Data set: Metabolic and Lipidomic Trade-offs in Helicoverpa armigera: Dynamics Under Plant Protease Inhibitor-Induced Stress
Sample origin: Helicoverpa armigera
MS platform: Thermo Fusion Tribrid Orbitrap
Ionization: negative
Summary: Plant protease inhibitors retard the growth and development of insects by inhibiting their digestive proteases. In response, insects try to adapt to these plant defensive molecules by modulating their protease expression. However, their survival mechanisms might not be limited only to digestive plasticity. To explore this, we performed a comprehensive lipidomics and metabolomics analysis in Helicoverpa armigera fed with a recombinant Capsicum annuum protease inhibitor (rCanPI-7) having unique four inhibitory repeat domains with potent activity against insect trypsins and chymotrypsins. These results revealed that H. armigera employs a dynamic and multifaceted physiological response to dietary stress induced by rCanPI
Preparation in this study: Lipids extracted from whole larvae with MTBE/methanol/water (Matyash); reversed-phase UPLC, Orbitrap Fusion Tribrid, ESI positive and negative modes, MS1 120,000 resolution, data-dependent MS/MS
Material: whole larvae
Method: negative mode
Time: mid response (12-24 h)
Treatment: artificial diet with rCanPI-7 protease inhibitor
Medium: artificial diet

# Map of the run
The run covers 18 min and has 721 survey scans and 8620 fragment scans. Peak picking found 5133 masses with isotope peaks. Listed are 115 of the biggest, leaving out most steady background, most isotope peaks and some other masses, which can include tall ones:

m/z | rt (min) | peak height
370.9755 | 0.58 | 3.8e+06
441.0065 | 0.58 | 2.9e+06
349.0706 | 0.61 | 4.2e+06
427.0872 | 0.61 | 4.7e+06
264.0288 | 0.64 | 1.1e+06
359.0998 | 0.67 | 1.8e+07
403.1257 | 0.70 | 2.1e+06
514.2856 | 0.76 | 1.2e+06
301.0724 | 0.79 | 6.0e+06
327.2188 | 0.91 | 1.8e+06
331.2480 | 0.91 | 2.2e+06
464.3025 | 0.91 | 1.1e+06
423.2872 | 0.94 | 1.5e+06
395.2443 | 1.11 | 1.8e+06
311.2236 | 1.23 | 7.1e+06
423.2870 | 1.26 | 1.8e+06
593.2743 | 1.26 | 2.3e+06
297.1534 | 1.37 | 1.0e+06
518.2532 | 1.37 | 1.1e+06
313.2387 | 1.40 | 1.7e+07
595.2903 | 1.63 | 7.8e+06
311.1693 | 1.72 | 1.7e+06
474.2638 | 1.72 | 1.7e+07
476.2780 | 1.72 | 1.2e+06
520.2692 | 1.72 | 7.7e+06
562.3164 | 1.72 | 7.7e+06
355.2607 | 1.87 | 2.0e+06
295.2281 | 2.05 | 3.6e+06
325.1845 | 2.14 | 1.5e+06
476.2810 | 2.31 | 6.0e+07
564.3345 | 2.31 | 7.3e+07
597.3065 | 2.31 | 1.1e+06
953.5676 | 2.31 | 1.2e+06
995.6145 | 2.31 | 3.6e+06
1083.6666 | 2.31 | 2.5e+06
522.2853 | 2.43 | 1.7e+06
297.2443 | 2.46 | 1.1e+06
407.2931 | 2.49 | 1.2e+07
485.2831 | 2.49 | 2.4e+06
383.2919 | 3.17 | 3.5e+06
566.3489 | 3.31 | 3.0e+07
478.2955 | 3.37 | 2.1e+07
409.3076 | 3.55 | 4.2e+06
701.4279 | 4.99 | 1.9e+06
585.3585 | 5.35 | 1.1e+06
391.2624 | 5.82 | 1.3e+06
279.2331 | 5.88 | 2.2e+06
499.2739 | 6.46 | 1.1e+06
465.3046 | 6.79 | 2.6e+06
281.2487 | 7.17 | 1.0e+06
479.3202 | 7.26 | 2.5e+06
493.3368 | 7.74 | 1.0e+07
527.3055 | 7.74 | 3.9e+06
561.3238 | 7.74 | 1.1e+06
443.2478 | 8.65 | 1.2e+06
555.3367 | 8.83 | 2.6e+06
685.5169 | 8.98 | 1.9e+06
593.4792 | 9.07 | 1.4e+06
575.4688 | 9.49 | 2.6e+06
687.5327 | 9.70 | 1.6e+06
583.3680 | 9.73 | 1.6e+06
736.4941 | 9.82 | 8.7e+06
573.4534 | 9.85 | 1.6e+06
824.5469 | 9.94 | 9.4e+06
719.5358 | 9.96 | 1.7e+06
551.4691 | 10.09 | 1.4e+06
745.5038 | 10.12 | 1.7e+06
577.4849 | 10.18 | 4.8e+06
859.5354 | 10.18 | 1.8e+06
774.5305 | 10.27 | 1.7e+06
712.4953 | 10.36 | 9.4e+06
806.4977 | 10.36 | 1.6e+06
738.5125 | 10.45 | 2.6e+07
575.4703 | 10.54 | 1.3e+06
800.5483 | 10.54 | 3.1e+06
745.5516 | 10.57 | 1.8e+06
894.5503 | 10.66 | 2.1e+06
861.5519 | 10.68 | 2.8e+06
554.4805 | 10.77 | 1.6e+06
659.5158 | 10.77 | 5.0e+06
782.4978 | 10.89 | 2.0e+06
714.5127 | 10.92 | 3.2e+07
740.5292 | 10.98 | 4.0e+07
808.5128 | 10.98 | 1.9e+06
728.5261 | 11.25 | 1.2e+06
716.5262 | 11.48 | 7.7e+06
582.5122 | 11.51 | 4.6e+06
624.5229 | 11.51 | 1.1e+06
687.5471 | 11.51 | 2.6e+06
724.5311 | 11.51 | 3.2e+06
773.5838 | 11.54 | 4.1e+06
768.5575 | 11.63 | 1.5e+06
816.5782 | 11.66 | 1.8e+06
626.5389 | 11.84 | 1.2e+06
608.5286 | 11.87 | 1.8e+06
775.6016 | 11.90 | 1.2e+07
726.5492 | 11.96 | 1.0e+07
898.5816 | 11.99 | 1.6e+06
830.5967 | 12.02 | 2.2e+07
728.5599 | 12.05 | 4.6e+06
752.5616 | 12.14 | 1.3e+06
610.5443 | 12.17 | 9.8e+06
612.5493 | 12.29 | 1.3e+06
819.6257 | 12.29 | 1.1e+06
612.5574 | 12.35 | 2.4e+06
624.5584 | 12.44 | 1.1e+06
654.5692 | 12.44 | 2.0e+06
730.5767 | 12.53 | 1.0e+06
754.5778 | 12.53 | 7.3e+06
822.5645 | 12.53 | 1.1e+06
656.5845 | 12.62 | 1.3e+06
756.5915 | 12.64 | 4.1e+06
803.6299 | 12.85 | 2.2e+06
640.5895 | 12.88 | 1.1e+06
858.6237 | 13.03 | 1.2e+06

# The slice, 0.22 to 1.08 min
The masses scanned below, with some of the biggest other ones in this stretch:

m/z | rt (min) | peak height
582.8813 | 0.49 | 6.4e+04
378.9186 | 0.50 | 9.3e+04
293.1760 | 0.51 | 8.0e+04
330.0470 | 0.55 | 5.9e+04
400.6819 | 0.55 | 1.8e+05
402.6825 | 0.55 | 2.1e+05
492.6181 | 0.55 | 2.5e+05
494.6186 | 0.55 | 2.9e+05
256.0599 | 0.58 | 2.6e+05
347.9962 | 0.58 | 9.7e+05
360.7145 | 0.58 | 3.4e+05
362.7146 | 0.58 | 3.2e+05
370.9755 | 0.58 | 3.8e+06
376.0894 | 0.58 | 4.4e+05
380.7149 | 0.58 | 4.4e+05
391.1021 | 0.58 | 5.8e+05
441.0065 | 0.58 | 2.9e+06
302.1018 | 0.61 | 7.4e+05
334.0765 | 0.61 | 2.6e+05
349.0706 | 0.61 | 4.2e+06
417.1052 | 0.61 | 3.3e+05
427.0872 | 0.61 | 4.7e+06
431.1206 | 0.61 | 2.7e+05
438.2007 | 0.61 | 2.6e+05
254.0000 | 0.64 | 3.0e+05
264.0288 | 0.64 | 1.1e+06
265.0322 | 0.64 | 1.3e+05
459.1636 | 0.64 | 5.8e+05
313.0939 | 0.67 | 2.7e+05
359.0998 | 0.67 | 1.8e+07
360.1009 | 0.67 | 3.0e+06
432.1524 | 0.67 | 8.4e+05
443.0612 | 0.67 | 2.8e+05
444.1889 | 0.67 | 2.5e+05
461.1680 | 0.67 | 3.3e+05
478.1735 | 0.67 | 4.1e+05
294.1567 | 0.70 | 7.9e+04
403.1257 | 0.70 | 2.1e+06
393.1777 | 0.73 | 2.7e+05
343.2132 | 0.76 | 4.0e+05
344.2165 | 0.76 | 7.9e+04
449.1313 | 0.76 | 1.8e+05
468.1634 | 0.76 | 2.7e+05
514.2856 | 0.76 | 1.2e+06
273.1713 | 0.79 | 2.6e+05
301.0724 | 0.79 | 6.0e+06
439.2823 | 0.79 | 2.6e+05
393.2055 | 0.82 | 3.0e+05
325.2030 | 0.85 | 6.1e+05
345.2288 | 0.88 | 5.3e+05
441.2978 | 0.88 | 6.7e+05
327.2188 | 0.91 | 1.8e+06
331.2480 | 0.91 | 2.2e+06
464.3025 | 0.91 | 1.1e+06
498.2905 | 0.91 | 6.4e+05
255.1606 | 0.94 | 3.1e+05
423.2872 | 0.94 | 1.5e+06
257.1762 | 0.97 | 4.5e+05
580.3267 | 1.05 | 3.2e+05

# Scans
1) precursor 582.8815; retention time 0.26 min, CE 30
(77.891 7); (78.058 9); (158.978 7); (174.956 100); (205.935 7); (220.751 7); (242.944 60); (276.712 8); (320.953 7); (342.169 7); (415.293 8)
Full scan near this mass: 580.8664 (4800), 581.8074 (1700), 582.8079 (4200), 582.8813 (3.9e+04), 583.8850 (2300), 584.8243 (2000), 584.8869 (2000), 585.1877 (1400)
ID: Reads as inorganic or metal-containing ion. Estimated probability 0.65.

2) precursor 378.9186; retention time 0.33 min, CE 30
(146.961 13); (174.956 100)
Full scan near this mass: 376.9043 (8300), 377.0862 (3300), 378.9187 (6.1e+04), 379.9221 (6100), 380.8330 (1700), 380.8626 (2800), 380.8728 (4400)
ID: Reads as inorganic or metal-containing ion. Estimated probability 0.65.

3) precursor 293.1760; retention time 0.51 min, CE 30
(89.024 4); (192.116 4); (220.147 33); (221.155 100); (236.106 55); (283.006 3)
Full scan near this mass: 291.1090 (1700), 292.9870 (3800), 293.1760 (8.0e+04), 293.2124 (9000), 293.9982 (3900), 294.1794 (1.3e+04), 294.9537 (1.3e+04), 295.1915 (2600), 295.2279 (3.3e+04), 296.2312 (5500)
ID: The ion is best explained as C17H25O4-.
Peaks: 89.024 = C3H5O3-; 220.147 = C14H20O2-•; 221.155 = C14H21O2- loss of C3H4O2; 236.106 = C13H16O4-•

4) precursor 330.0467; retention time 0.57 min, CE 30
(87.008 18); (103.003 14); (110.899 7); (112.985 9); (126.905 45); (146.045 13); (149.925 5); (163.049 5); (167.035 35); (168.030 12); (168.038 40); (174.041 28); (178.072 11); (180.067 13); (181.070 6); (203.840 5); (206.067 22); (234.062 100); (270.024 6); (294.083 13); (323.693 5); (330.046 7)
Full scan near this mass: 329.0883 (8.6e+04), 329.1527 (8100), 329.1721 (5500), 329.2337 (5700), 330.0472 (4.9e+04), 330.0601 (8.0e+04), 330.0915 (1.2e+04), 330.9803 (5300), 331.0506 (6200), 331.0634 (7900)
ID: No formula scored well. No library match. The spectrum may be mixed.

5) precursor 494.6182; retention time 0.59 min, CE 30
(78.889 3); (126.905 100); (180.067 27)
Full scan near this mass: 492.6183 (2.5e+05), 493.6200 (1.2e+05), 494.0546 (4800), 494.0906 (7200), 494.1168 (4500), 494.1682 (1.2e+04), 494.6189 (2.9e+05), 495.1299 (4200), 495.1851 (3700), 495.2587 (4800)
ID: Reads as inorganic or metal-containing ion. Estimated probability 0.65.

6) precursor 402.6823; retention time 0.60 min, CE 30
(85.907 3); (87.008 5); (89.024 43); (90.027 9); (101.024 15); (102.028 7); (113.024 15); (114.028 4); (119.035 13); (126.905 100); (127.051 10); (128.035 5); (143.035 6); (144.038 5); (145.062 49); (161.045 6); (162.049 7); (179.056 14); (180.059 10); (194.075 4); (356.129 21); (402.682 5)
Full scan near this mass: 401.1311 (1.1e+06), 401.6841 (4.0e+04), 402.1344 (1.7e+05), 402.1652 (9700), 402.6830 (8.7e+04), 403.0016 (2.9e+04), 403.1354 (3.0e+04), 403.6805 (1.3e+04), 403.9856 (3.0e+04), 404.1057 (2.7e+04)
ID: No formula scored well. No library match. The spectrum may be mixed.

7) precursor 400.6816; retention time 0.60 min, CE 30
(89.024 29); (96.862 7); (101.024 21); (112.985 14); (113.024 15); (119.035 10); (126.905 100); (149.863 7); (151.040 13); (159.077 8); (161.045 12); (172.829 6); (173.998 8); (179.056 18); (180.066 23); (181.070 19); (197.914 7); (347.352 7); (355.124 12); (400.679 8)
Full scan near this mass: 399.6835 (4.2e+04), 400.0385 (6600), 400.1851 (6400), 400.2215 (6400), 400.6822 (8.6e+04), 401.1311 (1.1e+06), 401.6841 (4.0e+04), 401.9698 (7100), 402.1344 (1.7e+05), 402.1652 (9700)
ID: No formula scored well. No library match. The spectrum may be mixed.

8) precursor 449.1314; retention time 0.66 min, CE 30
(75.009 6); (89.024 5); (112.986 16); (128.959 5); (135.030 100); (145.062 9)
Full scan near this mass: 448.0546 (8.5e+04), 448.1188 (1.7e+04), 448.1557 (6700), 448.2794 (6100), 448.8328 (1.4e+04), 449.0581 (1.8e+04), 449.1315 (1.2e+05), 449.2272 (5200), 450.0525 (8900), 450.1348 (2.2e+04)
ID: Composition C18H25O13-; not identified further. Another ion of the same compound would help confirm this. Estimated probability 0.91.
Peaks: 75.009 = C2H3O3-; 89.024 = C3H5O3-; 135.030 = C4H7O5-

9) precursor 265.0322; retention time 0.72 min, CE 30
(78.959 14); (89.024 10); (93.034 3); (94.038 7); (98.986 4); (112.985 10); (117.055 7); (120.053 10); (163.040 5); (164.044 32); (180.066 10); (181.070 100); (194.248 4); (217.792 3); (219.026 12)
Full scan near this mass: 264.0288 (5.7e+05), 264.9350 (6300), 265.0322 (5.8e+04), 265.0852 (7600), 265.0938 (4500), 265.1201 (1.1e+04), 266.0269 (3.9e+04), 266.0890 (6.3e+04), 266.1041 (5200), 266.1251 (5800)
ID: Neutral losses: CH2O2 to 219.026. No formula scored well. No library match.

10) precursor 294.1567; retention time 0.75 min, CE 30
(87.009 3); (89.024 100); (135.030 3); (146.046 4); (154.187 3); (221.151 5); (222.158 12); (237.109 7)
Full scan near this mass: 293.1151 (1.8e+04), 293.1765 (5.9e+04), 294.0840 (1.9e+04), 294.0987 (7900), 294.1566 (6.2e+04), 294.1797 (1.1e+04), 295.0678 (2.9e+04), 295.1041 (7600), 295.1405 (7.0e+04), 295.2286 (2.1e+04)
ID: Tentative formulas, best first: C12H24NO7- 0.71. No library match.

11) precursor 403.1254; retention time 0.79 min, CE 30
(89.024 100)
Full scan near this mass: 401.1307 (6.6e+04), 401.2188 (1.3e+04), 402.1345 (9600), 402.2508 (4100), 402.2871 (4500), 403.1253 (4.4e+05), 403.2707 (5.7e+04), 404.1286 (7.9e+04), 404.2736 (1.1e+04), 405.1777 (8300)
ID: Composition C17H23O11-; not identified further. Estimated probability 0.93.
Peaks: 89.024 = C3H5O3-

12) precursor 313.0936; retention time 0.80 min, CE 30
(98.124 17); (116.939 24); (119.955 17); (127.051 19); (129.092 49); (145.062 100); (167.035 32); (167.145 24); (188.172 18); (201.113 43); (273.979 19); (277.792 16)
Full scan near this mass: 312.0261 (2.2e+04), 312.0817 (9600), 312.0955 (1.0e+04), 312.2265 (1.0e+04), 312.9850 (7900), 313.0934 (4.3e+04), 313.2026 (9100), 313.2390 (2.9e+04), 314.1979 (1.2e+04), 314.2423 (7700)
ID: Composition C14H17O8-; not identified further. Another ion of the same compound would help confirm this. Some main peaks are unassigned, so the spectrum may be mixed. The spectrum may be mixed.

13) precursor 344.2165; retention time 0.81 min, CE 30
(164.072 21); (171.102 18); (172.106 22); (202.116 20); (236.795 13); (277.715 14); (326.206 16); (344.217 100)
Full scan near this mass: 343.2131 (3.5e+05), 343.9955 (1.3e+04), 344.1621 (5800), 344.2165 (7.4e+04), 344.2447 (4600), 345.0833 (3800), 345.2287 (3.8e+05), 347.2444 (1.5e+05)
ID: Composition C18H31O6-; not identified further. What was isolated is the M+1 isotope of that ion.

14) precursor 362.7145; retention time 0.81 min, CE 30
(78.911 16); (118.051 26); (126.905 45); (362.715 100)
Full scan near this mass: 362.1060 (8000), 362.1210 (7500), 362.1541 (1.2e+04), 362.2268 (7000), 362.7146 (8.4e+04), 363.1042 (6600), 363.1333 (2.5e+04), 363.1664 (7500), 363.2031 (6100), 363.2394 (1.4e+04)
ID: Reads as inorganic or metal-containing ion. A better scan would help confirm this. Estimated probability 0.78. The spectrum may be mixed.

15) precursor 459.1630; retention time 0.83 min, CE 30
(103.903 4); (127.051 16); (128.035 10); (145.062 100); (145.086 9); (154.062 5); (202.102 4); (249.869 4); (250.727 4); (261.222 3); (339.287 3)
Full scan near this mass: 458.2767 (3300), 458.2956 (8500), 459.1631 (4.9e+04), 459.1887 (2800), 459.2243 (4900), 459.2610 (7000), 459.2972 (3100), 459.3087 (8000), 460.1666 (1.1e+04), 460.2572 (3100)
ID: No formula scored well. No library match.

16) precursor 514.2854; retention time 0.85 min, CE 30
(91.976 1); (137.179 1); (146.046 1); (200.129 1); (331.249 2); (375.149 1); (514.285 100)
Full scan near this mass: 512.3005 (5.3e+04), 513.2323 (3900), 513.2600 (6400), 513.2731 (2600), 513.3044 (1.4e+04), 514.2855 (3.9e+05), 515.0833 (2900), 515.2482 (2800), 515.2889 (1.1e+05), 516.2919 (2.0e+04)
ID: Ion formula probably C26H44NO7S-. Estimated probability 0.65. Class: Steroids and steroid derivatives.
Peaks: 146.046 = C5H8NO4-; 200.129 = C10H18NO3-; 331.249 = C18H35O5-; 375.149 = C17H27O7S-; 514.285 = precursor
Ranked candidates for C26H45NO7S [M-H]-: CC(CCC(=O)NCCS(=O)(=O)O)C1CCC2C3(O)CCC4CC(O)CCC4(C)C3CC(O)C12C (0.12); Taurocholic acid, CC(CCC(=O)NCCS(=O)(=O)O)C1CCC2C3C(O)CC4CC(O)CCC4(C)C3CC(O)C12C (0.05); CC(CCC(=O)C(CN)S(=O)(=O)O)C1CCC2C3C(O)CC4CC(O)CCC4(C)C3CC(O)C12C (0.05); CC(CCC(O)=NCCOS(=O)(=O)O)C1CCC2C3C(O)CC4CC(O)CCC4(C)C3CCC12C (0.04); other (0.74)

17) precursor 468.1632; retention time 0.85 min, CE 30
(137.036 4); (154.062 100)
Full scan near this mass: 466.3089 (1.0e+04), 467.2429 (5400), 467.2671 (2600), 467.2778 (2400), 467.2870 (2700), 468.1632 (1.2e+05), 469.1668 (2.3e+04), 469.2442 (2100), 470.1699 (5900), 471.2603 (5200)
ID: Tentative formulas, best first: C20H26N3O10- 0.88. The first would be C20H27N3O10 as [M-H]-. If C20H26N3O10-: fragments: 154.062 C6H8N3O2-, 137.036 C6H5N2O2-. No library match.

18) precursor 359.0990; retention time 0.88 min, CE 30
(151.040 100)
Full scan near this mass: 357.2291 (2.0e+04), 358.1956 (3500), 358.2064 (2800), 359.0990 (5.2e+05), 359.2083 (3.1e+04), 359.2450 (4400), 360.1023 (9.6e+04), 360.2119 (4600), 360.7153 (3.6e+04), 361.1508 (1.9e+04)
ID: Tentatively COC(=O)c1ccc(OC2OC(CO)C(O)C(O)C2O)cc1 or a related isomer (C14H18O8, [M+HCOO]-). Estimated probability 0.66. Class: Organooxygen compounds.
Peaks: 151.040 = C8H7O3-

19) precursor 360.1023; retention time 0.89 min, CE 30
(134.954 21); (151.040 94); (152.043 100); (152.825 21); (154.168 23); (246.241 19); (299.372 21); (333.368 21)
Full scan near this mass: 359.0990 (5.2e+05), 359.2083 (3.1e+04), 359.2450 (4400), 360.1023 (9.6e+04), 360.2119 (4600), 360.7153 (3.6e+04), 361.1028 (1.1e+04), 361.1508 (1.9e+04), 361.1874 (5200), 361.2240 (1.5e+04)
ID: Composition C15H19O10-; not identified further. What was isolated is the M+1 isotope of that ion.

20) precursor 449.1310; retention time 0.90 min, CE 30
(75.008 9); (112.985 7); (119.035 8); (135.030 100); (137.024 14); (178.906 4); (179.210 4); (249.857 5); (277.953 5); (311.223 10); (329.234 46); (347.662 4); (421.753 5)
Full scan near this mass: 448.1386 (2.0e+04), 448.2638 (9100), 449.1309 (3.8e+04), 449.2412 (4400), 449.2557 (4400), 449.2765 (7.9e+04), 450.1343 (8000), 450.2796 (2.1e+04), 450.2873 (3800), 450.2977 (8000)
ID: Composition C18H25O13-; not identified further. Another ion of the same compound would help confirm this. Estimated probability 0.91.
Peaks: 75.008 = C2H3O3-; 119.035 = C4H7O4-; 135.030 = C4H7O5-; 137.024 = C7H5O3-

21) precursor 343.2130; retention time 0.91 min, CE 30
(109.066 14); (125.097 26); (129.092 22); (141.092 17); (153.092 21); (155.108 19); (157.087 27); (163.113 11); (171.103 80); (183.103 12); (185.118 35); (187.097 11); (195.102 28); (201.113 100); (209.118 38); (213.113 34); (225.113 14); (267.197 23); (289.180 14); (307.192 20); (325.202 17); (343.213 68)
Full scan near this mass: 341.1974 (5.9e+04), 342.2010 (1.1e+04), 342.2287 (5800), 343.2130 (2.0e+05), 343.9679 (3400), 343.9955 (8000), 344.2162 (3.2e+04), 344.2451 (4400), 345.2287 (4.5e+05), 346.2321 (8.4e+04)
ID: Composition C18H31O6-; not identified further. Estimated probability 1.00. Class: Fatty Acyls.
Peaks: 109.066 = C7H9O-; 125.097 = C8H13O-; 129.092 = C7H13O2-; 141.092 = C8H13O2-; 153.092 = C9H13O2-; 155.108 = C9H15O2-; 157.087 = C8H13O3-; 163.113 = C11H15O-; 171.103 = C9H15O3-; 183.103 = C10H15O3-; 185.118 = C10H17O3-; 187.097 = C9H15O4-; 195.102 = C11H15O3-; 201.113 = C10H17O4-; 209.118 = C12H17O3-; 213.113 = C11H17O4-; 225.113 = C12H17O4-; 267.197 = C16H27O3- loss of C2H4O3; 289.180 = C18H25O3- loss of 3 H2O; 307.192 = C18H27O4- loss of 2 H2O; 325.202 = C18H29O5- loss of H2O; 343.213 = precursor

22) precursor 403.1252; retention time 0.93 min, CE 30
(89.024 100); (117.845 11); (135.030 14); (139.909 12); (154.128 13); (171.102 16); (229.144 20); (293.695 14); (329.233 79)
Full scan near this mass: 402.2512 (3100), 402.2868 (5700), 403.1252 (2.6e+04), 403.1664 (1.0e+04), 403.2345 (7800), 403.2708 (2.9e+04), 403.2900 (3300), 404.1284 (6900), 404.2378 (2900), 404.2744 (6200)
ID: Composition C17H23O11-; not identified further. The spectrum may be mixed.

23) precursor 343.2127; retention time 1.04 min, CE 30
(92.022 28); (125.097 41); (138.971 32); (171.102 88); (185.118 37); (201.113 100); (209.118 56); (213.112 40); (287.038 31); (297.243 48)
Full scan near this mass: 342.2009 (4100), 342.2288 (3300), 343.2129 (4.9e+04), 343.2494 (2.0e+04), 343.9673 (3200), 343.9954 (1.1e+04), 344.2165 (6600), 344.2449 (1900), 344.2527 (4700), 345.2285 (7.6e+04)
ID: Composition C18H31O6-; not identified further. Estimated probability 1.00. Class: Fatty Acyls.
Peaks: 125.097 = C8H13O-; 171.102 = C9H15O3-; 185.118 = C10H17O3-; 201.113 = C10H17O4-; 209.118 = C12H17O3-; 213.112 = C11H17O4-

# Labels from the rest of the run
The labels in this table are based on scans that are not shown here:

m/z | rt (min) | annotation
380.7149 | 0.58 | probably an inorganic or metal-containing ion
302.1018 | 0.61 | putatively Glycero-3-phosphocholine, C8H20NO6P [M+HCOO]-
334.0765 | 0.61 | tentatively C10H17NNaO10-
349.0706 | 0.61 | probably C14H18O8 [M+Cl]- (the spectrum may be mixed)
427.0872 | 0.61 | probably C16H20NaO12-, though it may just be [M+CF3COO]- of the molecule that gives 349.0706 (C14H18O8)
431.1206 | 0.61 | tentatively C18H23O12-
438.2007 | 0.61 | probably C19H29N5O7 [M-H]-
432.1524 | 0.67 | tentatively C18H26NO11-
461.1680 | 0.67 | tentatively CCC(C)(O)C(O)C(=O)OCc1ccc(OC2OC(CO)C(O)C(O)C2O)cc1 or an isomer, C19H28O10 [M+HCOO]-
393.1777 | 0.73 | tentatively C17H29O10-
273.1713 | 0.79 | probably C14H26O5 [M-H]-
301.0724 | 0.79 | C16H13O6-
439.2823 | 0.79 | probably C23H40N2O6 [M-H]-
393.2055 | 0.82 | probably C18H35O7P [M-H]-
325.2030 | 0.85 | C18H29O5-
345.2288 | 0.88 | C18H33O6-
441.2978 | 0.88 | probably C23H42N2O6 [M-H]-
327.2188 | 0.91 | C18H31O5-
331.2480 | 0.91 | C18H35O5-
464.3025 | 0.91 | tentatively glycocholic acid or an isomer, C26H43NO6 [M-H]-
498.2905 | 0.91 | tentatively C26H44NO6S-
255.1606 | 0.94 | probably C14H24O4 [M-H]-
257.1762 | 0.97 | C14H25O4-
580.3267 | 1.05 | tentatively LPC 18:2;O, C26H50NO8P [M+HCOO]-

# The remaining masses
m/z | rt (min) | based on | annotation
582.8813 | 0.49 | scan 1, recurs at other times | probably an inorganic or metal-containing ion (perhaps background, or a peak's tail)
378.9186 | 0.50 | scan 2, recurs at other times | probably an inorganic or metal-containing ion (perhaps background, or a peak's tail)
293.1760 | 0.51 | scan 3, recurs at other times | C17H25O4- (perhaps background, or a peak's tail)
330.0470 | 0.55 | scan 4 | not assigned
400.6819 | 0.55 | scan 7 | not assigned
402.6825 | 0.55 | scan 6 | not assigned
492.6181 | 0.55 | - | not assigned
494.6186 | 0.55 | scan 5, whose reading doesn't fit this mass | not assigned
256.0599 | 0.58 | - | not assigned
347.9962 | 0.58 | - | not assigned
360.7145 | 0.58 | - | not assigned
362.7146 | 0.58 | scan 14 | probably an inorganic or metal-containing ion
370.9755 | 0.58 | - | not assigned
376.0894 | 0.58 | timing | probably [M+NO3]- of the molecule that gives 349.0706 (C14H18O8)
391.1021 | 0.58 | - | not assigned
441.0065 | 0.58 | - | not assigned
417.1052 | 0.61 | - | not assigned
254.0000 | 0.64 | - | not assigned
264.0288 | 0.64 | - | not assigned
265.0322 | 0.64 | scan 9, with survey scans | probably an isotope peak of 264.0288
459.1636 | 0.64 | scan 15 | not assigned
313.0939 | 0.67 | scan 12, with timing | probably [M-H]- of the molecule that gives 359.0998 (tentatively COC(=O)c1ccc(OC2OC(CO)C(O)C(O)C2O)cc1 or an isomer)
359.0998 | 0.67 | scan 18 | tentatively COC(=O)c1ccc(OC2OC(CO)C(O)C(O)C2O)cc1 or an isomer, C14H18O8 [M+HCOO]-
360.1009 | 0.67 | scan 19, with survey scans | probably an isotope peak of 359.0998
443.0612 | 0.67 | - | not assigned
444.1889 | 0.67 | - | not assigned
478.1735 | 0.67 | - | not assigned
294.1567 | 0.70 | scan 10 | not assigned
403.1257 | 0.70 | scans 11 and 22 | C17H23O11-
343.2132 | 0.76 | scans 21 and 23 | C18H31O6-
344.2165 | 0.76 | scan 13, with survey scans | probably an isotope peak of 343.2132
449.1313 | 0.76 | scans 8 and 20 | probably C18H25O13-
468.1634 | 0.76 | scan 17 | not assigned
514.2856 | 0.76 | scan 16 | tentatively C26H44NO7S-
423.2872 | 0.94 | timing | probably [M-H-H2O]- of the molecule that gives 441.2978 (C23H42N2O6)

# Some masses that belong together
- At 0.61 min, 2 masses probably come from one molecule, C14H18O8: 349.0706 [M+Cl]- and 376.0894 [M+NO3]-.
- At 0.67 min, 2 masses probably come from one molecule, tentatively COC(=O)c1ccc(OC2OC(CO)C(O)C(O)C2O)cc1 or an isomer (C14H18O8): 359.0998 [M+HCOO]- and 313.0939 [M-H]-.
- At 0.88 min, 2 masses probably come from one molecule, C23H42N2O6: 441.2978 [M-H]- and 423.2872 [M-H-H2O]-.